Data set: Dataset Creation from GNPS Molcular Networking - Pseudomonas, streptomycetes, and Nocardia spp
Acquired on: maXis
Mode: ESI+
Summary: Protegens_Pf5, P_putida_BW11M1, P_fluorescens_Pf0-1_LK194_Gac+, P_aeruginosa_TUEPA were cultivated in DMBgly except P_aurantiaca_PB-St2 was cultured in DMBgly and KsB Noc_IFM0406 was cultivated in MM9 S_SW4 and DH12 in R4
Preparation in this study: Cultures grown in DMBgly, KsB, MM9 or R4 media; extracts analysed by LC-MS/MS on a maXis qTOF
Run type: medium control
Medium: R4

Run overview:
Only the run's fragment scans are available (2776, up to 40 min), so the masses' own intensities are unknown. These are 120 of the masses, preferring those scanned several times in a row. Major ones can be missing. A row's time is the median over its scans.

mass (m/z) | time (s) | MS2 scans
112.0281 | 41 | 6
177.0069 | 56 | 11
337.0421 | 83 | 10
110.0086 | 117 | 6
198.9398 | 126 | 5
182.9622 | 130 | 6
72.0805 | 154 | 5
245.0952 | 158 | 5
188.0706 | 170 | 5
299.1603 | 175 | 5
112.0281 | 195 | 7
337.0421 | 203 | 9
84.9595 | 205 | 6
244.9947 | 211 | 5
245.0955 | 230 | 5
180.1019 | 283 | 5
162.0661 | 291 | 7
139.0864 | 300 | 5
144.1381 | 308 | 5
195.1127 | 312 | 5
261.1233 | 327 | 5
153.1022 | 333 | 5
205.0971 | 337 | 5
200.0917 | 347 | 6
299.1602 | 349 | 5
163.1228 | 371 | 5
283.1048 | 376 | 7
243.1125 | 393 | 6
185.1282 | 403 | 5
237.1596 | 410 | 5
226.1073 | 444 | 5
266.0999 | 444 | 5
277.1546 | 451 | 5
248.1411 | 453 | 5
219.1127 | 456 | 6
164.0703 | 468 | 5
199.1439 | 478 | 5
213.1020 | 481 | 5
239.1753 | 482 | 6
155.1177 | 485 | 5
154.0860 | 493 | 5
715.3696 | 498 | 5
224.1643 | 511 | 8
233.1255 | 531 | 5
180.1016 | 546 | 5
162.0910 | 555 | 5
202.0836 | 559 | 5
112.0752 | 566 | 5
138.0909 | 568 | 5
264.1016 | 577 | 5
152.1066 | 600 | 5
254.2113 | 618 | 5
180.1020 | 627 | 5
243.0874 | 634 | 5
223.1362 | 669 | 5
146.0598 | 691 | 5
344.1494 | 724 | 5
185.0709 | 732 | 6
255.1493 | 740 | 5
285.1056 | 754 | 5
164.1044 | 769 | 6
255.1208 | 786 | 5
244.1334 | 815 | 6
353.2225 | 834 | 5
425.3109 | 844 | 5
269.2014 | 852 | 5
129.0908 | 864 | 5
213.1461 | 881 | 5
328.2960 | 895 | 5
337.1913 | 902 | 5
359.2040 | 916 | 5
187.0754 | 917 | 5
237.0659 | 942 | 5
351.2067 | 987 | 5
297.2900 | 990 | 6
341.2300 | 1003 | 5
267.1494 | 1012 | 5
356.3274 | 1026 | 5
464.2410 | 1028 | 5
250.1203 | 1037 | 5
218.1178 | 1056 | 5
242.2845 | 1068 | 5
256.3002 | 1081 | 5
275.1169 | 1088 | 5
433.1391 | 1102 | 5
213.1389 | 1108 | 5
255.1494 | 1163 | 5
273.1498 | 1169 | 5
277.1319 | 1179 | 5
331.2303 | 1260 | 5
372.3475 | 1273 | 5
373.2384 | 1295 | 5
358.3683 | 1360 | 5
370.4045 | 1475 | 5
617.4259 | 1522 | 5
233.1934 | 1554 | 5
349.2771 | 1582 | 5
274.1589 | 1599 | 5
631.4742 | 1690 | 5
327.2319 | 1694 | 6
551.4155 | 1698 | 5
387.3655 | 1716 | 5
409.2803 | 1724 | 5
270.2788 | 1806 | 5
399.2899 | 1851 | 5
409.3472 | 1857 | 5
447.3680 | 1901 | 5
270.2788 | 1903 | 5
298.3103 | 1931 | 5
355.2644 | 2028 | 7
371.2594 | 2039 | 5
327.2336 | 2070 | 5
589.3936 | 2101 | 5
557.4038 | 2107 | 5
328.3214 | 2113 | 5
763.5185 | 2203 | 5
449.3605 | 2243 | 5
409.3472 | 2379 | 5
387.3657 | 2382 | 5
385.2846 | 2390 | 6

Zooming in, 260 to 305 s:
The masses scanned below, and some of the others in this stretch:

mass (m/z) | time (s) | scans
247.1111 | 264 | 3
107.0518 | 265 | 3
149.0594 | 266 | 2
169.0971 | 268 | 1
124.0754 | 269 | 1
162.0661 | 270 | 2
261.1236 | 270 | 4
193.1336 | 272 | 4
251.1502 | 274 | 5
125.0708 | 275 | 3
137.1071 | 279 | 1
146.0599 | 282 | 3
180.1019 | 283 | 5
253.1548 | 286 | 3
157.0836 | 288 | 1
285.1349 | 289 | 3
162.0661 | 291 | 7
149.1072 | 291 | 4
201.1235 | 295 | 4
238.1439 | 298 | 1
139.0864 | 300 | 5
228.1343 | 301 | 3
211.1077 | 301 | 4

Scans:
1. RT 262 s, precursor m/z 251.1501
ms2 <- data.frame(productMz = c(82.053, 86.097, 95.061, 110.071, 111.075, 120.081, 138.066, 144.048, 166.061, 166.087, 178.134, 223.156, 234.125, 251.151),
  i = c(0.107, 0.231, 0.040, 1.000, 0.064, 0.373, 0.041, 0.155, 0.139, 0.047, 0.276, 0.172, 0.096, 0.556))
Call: Ion formula C12H19N4O2+; adduct and structure open. Confidence 1.00. Likely class: Carboxylic acids and derivatives.
Annotated peaks:
86.097 = C5H12N+
95.061 = C5H7N2+
110.071 = C5H8N3+
120.081 = C8H10N+
138.066 = C6H8N3O+
166.061 = C7H8N3O2+ (C5H11N lost)
166.087 = C9H12NO2+ (C3H7N3 lost)
178.134 = C10H16N3+ (C2H3NO2 lost)
223.156 = C11H19N4O+ (CO lost)
234.125 = C12H16N3O2+ (NH3 lost)
251.151 = precursor

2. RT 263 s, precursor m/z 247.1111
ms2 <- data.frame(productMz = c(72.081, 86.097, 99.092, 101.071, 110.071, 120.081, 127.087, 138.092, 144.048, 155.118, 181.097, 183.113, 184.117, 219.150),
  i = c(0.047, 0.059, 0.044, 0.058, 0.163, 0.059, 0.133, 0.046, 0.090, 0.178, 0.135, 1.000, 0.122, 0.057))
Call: C10H19N2O3S+; most likely C10H18N2O3S as [M+H]+. No structure assigned. Confidence 0.95.
Annotated peaks:
72.081 = C4H10N+
86.097 = C5H12N+
99.092 = C5H11N2+
101.071 = C4H9N2O+
120.081 = C8H10N+
127.087 = C6H11N2O+
138.092 = C8H12NO+
144.048 = C6H10NOS+
155.118 = C8H15N2O+ (C2H4O2S lost)
181.097 = C9H13N2O2+
183.113 = C9H15N2O2+ (CH4OS lost)

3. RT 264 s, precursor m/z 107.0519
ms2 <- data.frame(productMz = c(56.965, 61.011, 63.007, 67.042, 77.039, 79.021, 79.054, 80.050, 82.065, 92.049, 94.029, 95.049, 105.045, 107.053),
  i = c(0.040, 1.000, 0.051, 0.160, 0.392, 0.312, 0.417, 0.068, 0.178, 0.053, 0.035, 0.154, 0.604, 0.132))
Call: C4H11OS+; most likely C4H10OS as [M+H]+. No structure assigned.

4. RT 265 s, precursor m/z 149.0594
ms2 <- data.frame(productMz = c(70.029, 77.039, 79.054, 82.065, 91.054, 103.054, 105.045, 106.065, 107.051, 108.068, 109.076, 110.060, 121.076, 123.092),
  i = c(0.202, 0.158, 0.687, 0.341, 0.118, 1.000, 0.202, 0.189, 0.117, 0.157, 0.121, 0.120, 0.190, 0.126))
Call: Ion formula C9H9O2+; adduct and structure open. Confidence 1.00.
Annotated peaks:
77.039 = C6H5+ (C3H4O2 lost)
79.054 = C6H7+ (C3H2O2 lost)
91.054 = C7H7+ (C2H2O2 lost)
103.054 = C8H7+ (CH2O2 lost)

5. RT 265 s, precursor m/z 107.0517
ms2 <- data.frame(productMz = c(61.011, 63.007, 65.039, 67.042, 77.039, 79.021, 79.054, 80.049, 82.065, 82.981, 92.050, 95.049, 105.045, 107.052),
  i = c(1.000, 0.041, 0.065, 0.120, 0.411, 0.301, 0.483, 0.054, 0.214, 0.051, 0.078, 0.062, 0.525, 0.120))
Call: C4H11OS+; most likely C4H10OS as [M+H]+. No structure assigned.

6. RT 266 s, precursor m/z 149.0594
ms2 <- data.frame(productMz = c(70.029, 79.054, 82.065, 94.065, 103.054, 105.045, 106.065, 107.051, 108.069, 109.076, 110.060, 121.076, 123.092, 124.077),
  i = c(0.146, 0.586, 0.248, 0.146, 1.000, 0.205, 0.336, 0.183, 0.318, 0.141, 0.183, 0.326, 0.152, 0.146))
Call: Ion formula C9H9O2+; adduct and structure open. Some main peaks are unassigned, so the spectrum may be mixed.

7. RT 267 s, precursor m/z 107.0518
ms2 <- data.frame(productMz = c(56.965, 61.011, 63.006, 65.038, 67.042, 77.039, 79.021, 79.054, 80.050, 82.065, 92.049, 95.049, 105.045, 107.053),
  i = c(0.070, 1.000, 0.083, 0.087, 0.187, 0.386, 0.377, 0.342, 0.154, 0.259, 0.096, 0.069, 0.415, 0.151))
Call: C4H11OS+; most likely C4H10OS as [M+H]+. No structure assigned.

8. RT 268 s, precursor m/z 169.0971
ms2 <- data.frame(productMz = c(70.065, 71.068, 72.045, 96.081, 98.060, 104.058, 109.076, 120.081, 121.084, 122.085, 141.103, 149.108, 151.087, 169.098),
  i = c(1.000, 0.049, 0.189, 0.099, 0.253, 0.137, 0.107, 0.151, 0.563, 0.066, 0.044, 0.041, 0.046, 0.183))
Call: [M+H]+ of C8H12N2O2; a weak lead is Cyclo(-Ala-Pro), CC1N=C(O)C2CCCN2C1=O or something close to it. Confidence 0.50.
Annotated peaks:
70.065 = C4H8N+ (C4H5NO2 lost)
72.045 = C3H6NO+ (C5H7NO lost)
96.081 = C6H10N+ (C2H3NO2 lost)
98.060 = C5H8NO+ (C3H5NO lost)
109.076 = C6H9N2+ (C2H4O2 lost)
141.103 = C7H13N2O+ (CO lost)
151.087 = C8H11N2O+ (H2O lost)
169.098 = precursor
Possible structures for C8H12N2O2 [M+H]+ (probability):
Cyclo(-Ala-Pro), CC1N=C(O)C2CCCN2C1=O 0.37
CN1CC(=O)N2CCCC2C1=O 0.11
not listed 0.52

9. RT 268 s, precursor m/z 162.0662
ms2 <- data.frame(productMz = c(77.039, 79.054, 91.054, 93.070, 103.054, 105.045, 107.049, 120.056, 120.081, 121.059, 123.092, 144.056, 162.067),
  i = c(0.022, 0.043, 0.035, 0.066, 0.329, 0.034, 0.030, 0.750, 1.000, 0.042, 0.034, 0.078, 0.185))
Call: C8H8N3O+; most likely C8H7N3O as [M+H]+. No structure assigned.

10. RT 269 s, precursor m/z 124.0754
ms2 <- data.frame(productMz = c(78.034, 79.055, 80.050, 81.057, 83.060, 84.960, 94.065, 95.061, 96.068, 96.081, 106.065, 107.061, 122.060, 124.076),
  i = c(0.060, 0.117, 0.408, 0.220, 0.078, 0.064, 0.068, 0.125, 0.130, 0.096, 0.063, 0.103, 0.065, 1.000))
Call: C7H10NO+; most likely C7H9NO as [M+H]+. No structure assigned. Confidence 0.82.
Annotated peaks:
78.034 = C5H4N+ (C2H6O lost)
79.055 = C6H7+ (CH3NO lost)
80.050 = C5H6N+ (C2H4O lost)
94.065 = C6H8N+ (CH2O lost)
96.081 = C6H10N+ (CO lost)
106.065 = C7H8N+ (H2O lost)
124.076 = precursor
Possible structures for C7H9NO [M+H]+ (probability):
1-Ethyl-1H-pyrrole-2-carbaldehyde, CCn1cccc1C=O 0.07
4-amino-2-methylphenol, Cc1cc(N)ccc1O 0.04
5-Amino-2-methylphenol, Cc1ccc(N)cc1O 0.04
not listed 0.85

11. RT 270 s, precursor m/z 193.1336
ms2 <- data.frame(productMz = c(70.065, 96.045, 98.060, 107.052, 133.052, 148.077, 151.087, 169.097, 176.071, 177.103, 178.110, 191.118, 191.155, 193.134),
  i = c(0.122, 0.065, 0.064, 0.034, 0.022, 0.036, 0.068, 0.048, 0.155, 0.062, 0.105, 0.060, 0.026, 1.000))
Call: C11H17N2O+; most likely C11H16N2O as [M+H]+. No structure assigned. Confidence 0.77.
Annotated peaks:
70.065 = C4H8N+
96.045 = C5H6NO+ (C6H11N lost)
98.060 = C5H8NO+ (C6H9N lost)
133.052 = C8H7NO+•
148.077 = C9H10NO+ (C2H7N lost)
151.087 = C8H11N2O+ (C3H6 lost)
177.103 = C10H13N2O+ (CH4 lost)
178.110 = C10H14N2O+•
193.134 = precursor

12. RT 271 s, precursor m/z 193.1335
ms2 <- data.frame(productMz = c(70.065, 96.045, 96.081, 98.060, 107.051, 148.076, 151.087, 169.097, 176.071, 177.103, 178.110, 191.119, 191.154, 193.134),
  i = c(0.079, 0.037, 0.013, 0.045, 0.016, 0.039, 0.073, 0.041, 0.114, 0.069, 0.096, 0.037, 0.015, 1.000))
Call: C11H17N2O+; most likely C11H16N2O as [M+H]+. No structure assigned. Confidence 0.78.
Annotated peaks:
70.065 = C4H8N+
96.045 = C5H6NO+ (C6H11N lost)
96.081 = C6H10N+ (C5H7NO lost)
98.060 = C5H8NO+ (C6H9N lost)
148.076 = C9H10NO+ (C2H7N lost)
151.087 = C8H11N2O+ (C3H6 lost)
177.103 = C10H13N2O+ (CH4 lost)
178.110 = C10H14N2O+•
193.134 = precursor

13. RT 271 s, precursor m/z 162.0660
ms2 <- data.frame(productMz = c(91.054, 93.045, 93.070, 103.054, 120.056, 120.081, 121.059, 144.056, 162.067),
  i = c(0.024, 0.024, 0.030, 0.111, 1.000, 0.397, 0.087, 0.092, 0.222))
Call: C8H8N3O+; most likely C8H7N3O as [M+H]+. No structure assigned. Confidence 0.95.
Annotated peaks:
120.056 = C6H6N3+ (C2H2O lost)
144.056 = C8H6N3+ (H2O lost)
162.067 = precursor
Possible structures for C8H7N3O [M+H]+ (probability):
4-Acetylimidazo[4,5-c]pyridine, CC(=O)c1nccc2nc[nH]c12 0.18
1-(7H-pyrrolo[2,3-d]pyrimidin-4-yl)ethanone, CC(=O)c1ncnc2[nH]ccc12 0.03
not listed 0.79

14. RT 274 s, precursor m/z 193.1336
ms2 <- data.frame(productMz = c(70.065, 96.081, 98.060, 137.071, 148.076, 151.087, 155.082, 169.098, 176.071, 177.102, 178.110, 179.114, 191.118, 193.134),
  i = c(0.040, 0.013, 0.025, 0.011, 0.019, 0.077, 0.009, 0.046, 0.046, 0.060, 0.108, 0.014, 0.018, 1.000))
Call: C11H17N2O+; most likely C11H16N2O as [M+H]+. No structure assigned. Confidence 0.78.
Annotated peaks:
70.065 = C4H8N+
96.081 = C6H10N+ (C5H7NO lost)
98.060 = C5H8NO+ (C6H9N lost)
137.071 = C7H9N2O+ (C4H8 lost)
148.076 = C9H10NO+ (C2H7N lost)
151.087 = C8H11N2O+ (C3H6 lost)
177.102 = C10H13N2O+ (CH4 lost)
178.110 = C10H14N2O+•
193.134 = precursor

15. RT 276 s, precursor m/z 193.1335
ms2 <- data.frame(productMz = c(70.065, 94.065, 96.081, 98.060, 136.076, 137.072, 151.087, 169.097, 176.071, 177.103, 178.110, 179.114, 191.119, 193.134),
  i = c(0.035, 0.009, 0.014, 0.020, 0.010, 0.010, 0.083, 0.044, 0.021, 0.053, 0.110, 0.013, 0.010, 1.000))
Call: C11H17N2O+; most likely C11H16N2O as [M+H]+. No structure assigned. Confidence 0.77.
Annotated peaks:
70.065 = C4H8N+
94.065 = C6H8N+ (C5H9NO lost)
96.081 = C6H10N+ (C5H7NO lost)
98.060 = C5H8NO+ (C6H9N lost)
136.076 = C8H10NO+ (C3H7N lost)
137.072 = C7H9N2O+ (C4H8 lost)
151.087 = C8H11N2O+ (C3H6 lost)
177.103 = C10H13N2O+ (CH4 lost)
178.110 = C10H14N2O+•
193.134 = precursor

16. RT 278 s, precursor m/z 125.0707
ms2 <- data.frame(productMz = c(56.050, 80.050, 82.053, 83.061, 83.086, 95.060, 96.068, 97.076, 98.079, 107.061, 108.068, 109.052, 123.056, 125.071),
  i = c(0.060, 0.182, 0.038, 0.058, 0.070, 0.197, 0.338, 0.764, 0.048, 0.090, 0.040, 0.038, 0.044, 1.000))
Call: Ion formula C6H9N2O+; adduct and structure open. Confidence 1.00.
Annotated peaks:
56.050 = C3H6N+ (C3H3NO lost)
80.050 = C5H6N+ (CH3NO lost)
83.061 = C4H7N2+ (C2H2O lost)
95.060 = C5H7N2+ (CH2O lost)
97.076 = C5H9N2+ (CO lost)
107.061 = C6H7N2+ (H2O lost)
125.071 = precursor

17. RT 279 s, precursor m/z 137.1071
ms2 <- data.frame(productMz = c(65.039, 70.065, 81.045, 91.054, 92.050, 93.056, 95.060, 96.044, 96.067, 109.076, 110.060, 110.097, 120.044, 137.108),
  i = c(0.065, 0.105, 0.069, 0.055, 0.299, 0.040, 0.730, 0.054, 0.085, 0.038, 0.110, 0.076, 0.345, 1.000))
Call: C8H13N2+; most likely C8H12N2 as [M+H]+. No structure assigned. Confidence 0.98.
Annotated peaks:
65.039 = C5H5+ (C3H8N2 lost)
70.065 = C4H8N+ (C4H5N lost)
81.045 = C4H5N2+ (C4H8 lost)
91.054 = C7H7+ (CH6N2 lost)
92.050 = C6H6N+ (C2H7N lost)
95.060 = C5H7N2+ (C3H6 lost)
109.076 = C6H9N2+ (C2H4 lost)
110.097 = C7H12N+ (HCN lost)
137.108 = precursor
Possible structures for C8H12N2 [M+H]+ (probability):
2-Isopropyl-5-methylpyrazine, Cc1cnc(C(C)C)cn1 0.31
6-methyl-4,5,6,7-tetrahydro-2H-pyrrolo[2,3-b]pyridine, CC1CCC2=CCN=C2N1 0.07
2-Methyl-3-propylpyrazine, CCCc1nccnc1C 0.04
not listed 0.58

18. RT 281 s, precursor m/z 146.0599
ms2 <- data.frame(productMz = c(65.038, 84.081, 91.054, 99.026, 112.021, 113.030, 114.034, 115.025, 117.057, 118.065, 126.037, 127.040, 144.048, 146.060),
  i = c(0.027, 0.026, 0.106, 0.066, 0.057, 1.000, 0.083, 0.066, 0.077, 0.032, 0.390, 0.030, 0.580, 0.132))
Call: Ion formula C9H8NO+; adduct and structure open. Some main peaks are unassigned, so the spectrum may be mixed.

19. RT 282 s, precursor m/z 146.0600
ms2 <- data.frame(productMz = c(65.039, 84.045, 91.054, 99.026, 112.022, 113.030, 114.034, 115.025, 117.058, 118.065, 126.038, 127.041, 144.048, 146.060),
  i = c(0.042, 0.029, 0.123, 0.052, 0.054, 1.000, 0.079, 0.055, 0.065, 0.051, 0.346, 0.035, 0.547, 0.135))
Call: Ion formula C9H8NO+; adduct and structure open. Some main peaks are unassigned, so the spectrum may be mixed.

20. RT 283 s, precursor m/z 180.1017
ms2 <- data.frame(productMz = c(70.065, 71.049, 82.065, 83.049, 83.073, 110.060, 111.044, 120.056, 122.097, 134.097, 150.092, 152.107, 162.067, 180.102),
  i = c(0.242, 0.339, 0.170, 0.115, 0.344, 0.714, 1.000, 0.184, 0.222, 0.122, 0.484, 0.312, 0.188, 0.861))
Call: Ion formula C10H14NO2+; adduct and structure open. Confidence 0.99.
Annotated peaks:
70.065 = C4H8N+
71.049 = C4H7O+
82.065 = C5H8N+ (C5H6O2 lost)
83.049 = C5H7O+ (C5H7NO lost)
110.060 = C6H8NO+ (C4H6O lost)
111.044 = C6H7O2+ (C4H7N lost)
122.097 = C8H12N+ (C2H2O2 lost)
134.097 = C9H12N+ (CH2O2 lost)
150.092 = C9H12NO+ (CH2O lost)
152.107 = C9H14NO+ (CO lost)
180.102 = precursor

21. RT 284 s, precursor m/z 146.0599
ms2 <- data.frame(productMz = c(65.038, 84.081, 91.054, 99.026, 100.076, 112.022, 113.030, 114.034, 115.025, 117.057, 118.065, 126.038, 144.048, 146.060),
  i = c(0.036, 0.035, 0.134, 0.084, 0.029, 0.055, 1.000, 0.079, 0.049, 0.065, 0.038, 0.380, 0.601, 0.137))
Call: Ion formula C9H8NO+; adduct and structure open. Some main peaks are unassigned, so the spectrum may be mixed.

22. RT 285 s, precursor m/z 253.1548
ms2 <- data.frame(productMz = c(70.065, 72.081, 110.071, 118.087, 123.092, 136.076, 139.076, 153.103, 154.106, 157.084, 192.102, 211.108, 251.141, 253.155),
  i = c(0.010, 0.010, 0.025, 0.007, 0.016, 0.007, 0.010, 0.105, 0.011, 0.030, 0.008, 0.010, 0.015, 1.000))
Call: Tentative composition C13H21N2O3+. The call may need more than this one scan. Confidence 0.54.
Annotated peaks:
70.065 = C4H8N+
72.081 = C4H10N+
118.087 = C5H12NO2+
123.092 = C7H11N2+
136.076 = C8H10NO+
139.076 = C8H11O2+
153.103 = C8H13N2O+
192.102 = C11H14NO2+ (C2H7NO lost)
211.108 = C10H15N2O3+ (C3H6 lost)
253.155 = precursor

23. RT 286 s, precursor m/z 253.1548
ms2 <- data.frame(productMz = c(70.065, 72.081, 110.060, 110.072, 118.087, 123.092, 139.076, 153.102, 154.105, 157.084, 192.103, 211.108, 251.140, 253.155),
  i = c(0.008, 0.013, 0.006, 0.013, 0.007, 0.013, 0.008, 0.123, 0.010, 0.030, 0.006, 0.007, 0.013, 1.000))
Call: Tentative formulas, best first: C13H21N2O3+, score 0.69. The first would be C13H20N2O3 as [M+H]+. Under C13H21N2O3+: fragments: 211.108 C10H15N2O3+, 192.103 C11H14NO2+, 153.102 C8H13N2O+, 139.076 C8H11O2+, 123.092 C7H11N2+, 118.087 C5H12NO2+, 110.060 C6H8NO+, 72.081 C4H10N+, 70.065 C4H8N+.

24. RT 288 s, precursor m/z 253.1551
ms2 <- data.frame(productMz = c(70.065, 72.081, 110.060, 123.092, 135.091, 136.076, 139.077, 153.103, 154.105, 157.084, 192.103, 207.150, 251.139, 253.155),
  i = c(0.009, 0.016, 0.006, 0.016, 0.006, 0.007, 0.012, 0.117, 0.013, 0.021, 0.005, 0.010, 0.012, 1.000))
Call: Tentative formulas, best first: C13H21N2O3+, score 0.76. The first would be C13H20N2O3 as [M+H]+. Under C13H21N2O3+: fragments: 207.150 C12H19N2O+, 192.103 C11H14NO2+, 153.103 C8H13N2O+, 136.076 C8H10NO+, 135.091 C8H11N2+, 123.092 C7H11N2+, 110.060 C6H8NO+, 72.081 C4H10N+, 70.065 C4H8N+.

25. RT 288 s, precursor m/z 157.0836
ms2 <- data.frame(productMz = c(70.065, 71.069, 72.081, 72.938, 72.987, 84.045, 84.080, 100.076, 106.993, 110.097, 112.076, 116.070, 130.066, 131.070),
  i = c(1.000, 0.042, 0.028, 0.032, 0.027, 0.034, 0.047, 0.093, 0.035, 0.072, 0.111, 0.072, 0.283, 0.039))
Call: Low-mass fragments fit 116.070 C5H10NO2+.

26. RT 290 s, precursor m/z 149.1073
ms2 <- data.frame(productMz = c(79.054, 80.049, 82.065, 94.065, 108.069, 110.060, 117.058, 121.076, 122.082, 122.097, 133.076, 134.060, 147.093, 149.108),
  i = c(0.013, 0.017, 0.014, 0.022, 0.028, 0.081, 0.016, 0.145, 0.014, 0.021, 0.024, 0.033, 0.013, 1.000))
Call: C9H13N2+; most likely C9H12N2 as [M+H]+. No structure assigned. Confidence 0.80.
Annotated peaks:
79.054 = C6H7+ (C3H6N2 lost)
80.049 = C5H6N+ (C4H7N lost)
82.065 = C5H8N+ (C4H5N lost)
94.065 = C6H8N+ (C3H5N lost)
108.069 = C6H8N2+•
117.058 = C8H7N+•
121.076 = C7H9N2+ (C2H4 lost)
122.097 = C8H12N+ (HCN lost)
133.076 = C8H9N2+ (CH4 lost)
149.108 = precursor

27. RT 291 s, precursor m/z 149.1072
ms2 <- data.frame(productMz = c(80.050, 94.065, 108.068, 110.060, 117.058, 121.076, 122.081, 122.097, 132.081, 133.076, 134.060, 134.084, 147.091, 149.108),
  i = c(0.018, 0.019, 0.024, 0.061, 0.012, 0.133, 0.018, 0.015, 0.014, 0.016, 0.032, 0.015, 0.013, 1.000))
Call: C9H13N2+; most likely C9H12N2 as [M+H]+. No structure assigned. Confidence 0.80.
Annotated peaks:
80.050 = C5H6N+ (C4H7N lost)
94.065 = C6H8N+ (C3H5N lost)
108.068 = C6H8N2+•
121.076 = C7H9N2+ (C2H4 lost)
122.097 = C8H12N+ (HCN lost)
132.081 = C9H10N+ (NH3 lost)
133.076 = C8H9N2+ (CH4 lost)
134.084 = C8H10N2+•
149.108 = precursor

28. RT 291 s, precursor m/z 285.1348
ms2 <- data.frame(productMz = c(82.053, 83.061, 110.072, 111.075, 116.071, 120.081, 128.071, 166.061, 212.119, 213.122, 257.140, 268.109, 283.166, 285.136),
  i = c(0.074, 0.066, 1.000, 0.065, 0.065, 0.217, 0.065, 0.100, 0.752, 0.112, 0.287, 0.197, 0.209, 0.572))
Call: Ion formula C15H17N4O2+; adduct and structure open. Confidence 1.00. Likely class: Carboxylic acids and derivatives.
Annotated peaks:
83.061 = C4H7N2+
110.072 = C5H8N3+
116.071 = C5H10NO2+
120.081 = C8H10N+
128.071 = C6H10NO2+
166.061 = C7H8N3O2+
212.119 = C13H14N3+ (C2H3NO2 lost)
257.140 = C14H17N4O+ (CO lost)
268.109 = C15H14N3O2+ (NH3 lost)
285.136 = precursor
Possible structures (probability):
CYCLO(-HIS-PHE), O=C1NC(Cc2cnc[nH]2)C(=O)NC1Cc1ccccc1 as [M+H]+ 0.49
Phe-his, NC(Cc1ccccc1)C(=O)NC(Cc1cnc[nH]1)C(=O)O as [M+H-H2O]+ 0.14
not listed 0.37

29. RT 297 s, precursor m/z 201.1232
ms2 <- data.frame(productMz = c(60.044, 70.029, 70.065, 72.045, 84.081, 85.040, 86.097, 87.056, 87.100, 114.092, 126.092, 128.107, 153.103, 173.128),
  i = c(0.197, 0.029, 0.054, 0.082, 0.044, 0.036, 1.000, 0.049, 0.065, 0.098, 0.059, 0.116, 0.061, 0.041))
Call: Ion formula C9H17N2O3+; adduct and structure open. Confidence 1.00. Likely class: Carboxylic acids and derivatives.
Annotated peaks:
60.044 = C2H6NO+
70.065 = C4H8N+
72.045 = C3H6NO+
84.081 = C5H10N+
86.097 = C5H12N+
87.056 = C3H7N2O+
114.092 = C6H12NO+ (C3H5NO2 lost)
126.092 = C7H12NO+ (C2H5NO2 lost)
128.107 = C7H14NO+ (C2H3NO2 lost)
153.103 = C8H13N2O+ (CH4O2 lost)
173.128 = C8H17N2O2+ (CO lost)

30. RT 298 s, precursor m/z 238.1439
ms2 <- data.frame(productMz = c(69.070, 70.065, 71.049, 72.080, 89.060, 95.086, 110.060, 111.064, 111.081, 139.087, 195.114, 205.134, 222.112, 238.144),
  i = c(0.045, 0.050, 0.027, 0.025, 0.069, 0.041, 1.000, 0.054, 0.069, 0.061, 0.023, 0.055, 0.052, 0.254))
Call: Tentative composition C13H20NO3+. Confidence 0.90.
Annotated peaks:
69.070 = C5H9+
70.065 = C4H8N+
95.086 = C7H11+
110.060 = C6H8NO+
111.081 = C7H11O+
222.112 = C12H16NO3+ (CH4 lost)
238.144 = precursor

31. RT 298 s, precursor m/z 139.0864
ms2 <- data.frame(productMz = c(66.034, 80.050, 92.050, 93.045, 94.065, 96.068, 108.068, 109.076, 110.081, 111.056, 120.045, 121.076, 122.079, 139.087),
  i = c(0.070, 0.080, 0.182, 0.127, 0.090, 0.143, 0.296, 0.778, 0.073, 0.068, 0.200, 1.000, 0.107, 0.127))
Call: C7H11N2O+; most likely C7H10N2O as [M+H]+. No structure assigned. Confidence 0.93.
Annotated peaks:
66.034 = C4H4N+ (C3H7NO lost)
80.050 = C5H6N+ (C2H5NO lost)
92.050 = C6H6N+ (CH5NO lost)
93.045 = C5H5N2+ (C2H6O lost)
94.065 = C6H8N+ (CH3NO lost)
108.068 = C6H8N2+•
109.076 = C6H9N2+ (CH2O lost)
111.056 = C5H7N2O+ (C2H4 lost)
121.076 = C7H9N2+ (H2O lost)
139.087 = precursor
Possible structures for C7H10N2O [M+H]+ (probability):
2-(3-methylpyrazin-2-yl)ethanol, Cc1nccnc1CCO 0.15
not listed 0.85

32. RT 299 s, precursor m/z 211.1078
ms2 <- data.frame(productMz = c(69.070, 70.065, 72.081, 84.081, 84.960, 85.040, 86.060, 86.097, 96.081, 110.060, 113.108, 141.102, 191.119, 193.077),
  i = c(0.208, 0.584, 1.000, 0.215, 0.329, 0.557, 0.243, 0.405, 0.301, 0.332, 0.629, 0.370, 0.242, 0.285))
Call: Tentative composition C10H15N2O3+. Confidence 0.81.
Annotated peaks:
69.070 = C5H9+
70.065 = C4H8N+
72.081 = C4H10N+
84.081 = C5H10N+
85.040 = C3H5N2O+
86.060 = C4H8NO+
86.097 = C5H12N+
96.081 = C6H10N+
110.060 = C6H8NO+
113.108 = C6H13N2+ (C4H2O3 lost)
141.102 = C7H13N2O+ (C3H2O2 lost)

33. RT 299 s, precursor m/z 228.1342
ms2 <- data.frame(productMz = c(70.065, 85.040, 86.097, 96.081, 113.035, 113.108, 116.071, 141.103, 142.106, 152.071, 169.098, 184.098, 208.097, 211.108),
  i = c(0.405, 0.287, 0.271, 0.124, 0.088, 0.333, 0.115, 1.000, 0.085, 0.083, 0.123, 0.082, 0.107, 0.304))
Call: C10H18N3O3+; most likely C10H17N3O3 as [M+H]+. No structure assigned. Confidence 0.85. Likely class: Carboxylic acids and derivatives.
Annotated peaks:
70.065 = C4H8N+
85.040 = C3H5N2O+
86.097 = C5H12N+
96.081 = C6H10N+
113.035 = C4H5N2O2+
113.108 = C6H13N2+
116.071 = C5H10NO2+
141.103 = C7H13N2O+ (C3H5NO2 lost)
152.071 = C8H10NO2+ (C2H8N2O lost)
169.098 = C8H13N2O2+ (C2H5NO lost)
184.098 = C9H14NO3+ (CH4N2 lost)
211.108 = C10H15N2O3+ (NH3 lost)
Possible structures for C10H17N3O3 [M+H]+ (probability):
Cordycedipeptide A, CCC(C)C1NC(=O)C(CC(N)=O)NC1=O 0.39
CC(C)CC1NC(=O)C(CC(N)=O)NC1=O 0.20
not listed 0.41

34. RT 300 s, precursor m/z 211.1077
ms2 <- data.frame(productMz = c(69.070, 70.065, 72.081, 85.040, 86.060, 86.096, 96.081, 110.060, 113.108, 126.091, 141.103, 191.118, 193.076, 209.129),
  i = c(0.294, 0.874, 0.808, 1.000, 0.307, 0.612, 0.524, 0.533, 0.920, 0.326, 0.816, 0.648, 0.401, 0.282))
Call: Comes out with scan 33, and together they fit one molecule, C10H17N3O3, as [M+H]+ there and [M+H-NH3]+ here. The ion is then C10H15N2O3+.
Annotated peaks:
69.070 = C5H9+
70.065 = C4H8N+
72.081 = C4H10N+
85.040 = C3H5N2O+
86.060 = C4H8NO+
86.096 = C5H12N+
96.081 = C6H10N+
110.060 = C6H8NO+
113.108 = C6H13N2+ (C4H2O3 lost)
126.091 = C7H12NO+ (C3H3NO2 lost)
141.103 = C7H13N2O+ (C3H2O2 lost)

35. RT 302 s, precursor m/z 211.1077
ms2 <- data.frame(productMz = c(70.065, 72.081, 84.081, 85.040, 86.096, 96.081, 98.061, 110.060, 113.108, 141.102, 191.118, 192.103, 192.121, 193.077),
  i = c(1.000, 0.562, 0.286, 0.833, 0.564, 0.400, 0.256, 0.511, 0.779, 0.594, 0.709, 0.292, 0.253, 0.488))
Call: Appears at about the same time as scan 33, and together they fit one molecule, C10H17N3O3, as [M+H]+ there and [M+H-NH3]+ here. So this ion is probably C10H15N2O3+.
Annotated peaks:
70.065 = C4H8N+
72.081 = C4H10N+
84.081 = C5H10N+
85.040 = C3H5N2O+
86.096 = C5H12N+
96.081 = C6H10N+
98.061 = C5H8NO+
110.060 = C6H8NO+
113.108 = C6H13N2+ (C4H2O3 lost)
141.102 = C7H13N2O+ (C3H2O2 lost)

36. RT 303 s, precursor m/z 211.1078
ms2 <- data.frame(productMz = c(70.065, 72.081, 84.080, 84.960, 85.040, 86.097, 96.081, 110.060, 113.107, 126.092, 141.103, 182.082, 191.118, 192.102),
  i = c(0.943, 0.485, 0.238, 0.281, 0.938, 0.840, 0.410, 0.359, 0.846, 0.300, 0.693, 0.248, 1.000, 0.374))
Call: Appears at about the same time as scan 33, and together they fit one molecule, C10H17N3O3, as [M+H]+ there and [M+H-NH3]+ here. The ion is then C10H15N2O3+.
Annotated peaks:
70.065 = C4H8N+
72.081 = C4H10N+
84.080 = C5H10N+
85.040 = C3H5N2O+
86.097 = C5H12N+
96.081 = C6H10N+
110.060 = C6H8NO+
113.107 = C6H13N2+ (C4H2O3 lost)
126.092 = C7H12NO+ (C3H3NO2 lost)
141.103 = C7H13N2O+ (C3H2O2 lost)
182.082 = C9H12NO3+ (CH3N lost)

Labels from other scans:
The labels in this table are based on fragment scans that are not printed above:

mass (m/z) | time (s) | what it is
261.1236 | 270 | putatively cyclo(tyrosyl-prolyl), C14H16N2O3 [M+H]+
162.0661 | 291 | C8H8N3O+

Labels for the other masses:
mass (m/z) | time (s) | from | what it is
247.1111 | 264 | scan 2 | probably C10H18N2O3S [M+H]+
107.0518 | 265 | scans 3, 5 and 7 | probably C4H10OS [M+H]+
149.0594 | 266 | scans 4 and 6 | C9H9O2+
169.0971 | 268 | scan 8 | tentatively Cyclo(-Ala-Pro) or an isomer, C8H12N2O2 [M+H]+
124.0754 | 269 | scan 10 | probably C7H9NO [M+H]+
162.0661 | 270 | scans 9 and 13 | probably C8H7N3O [M+H]+
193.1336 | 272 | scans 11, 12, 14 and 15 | probably C11H16N2O [M+H]+
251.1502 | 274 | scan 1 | C12H19N4O2+
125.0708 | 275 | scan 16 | C6H9N2O+
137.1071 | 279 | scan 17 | probably C8H12N2 [M+H]+
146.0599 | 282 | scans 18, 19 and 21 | probably C9H8NO+ (the spectrum may be mixed)
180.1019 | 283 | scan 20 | C10H14NO2+
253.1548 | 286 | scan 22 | tentatively C13H21N2O3+
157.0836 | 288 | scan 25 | no label
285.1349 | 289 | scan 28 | C15H17N4O2+
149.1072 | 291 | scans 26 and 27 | probably C9H12N2 [M+H]+
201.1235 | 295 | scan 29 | C9H17N2O3+
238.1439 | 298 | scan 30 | tentatively C13H20NO3+
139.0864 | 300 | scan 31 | probably C7H10N2O [M+H]+
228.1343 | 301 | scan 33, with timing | probably [M+NH4]+ of the molecule that gives 211.1077 (C10H14N2O3)
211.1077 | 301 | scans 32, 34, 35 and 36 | probably C10H14N2O3 [M+H]+

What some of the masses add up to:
- At 301 s, 2 masses probably come from one molecule, C10H14N2O3: 211.1077 [M+H]+ and 228.1343 [M+NH4]+.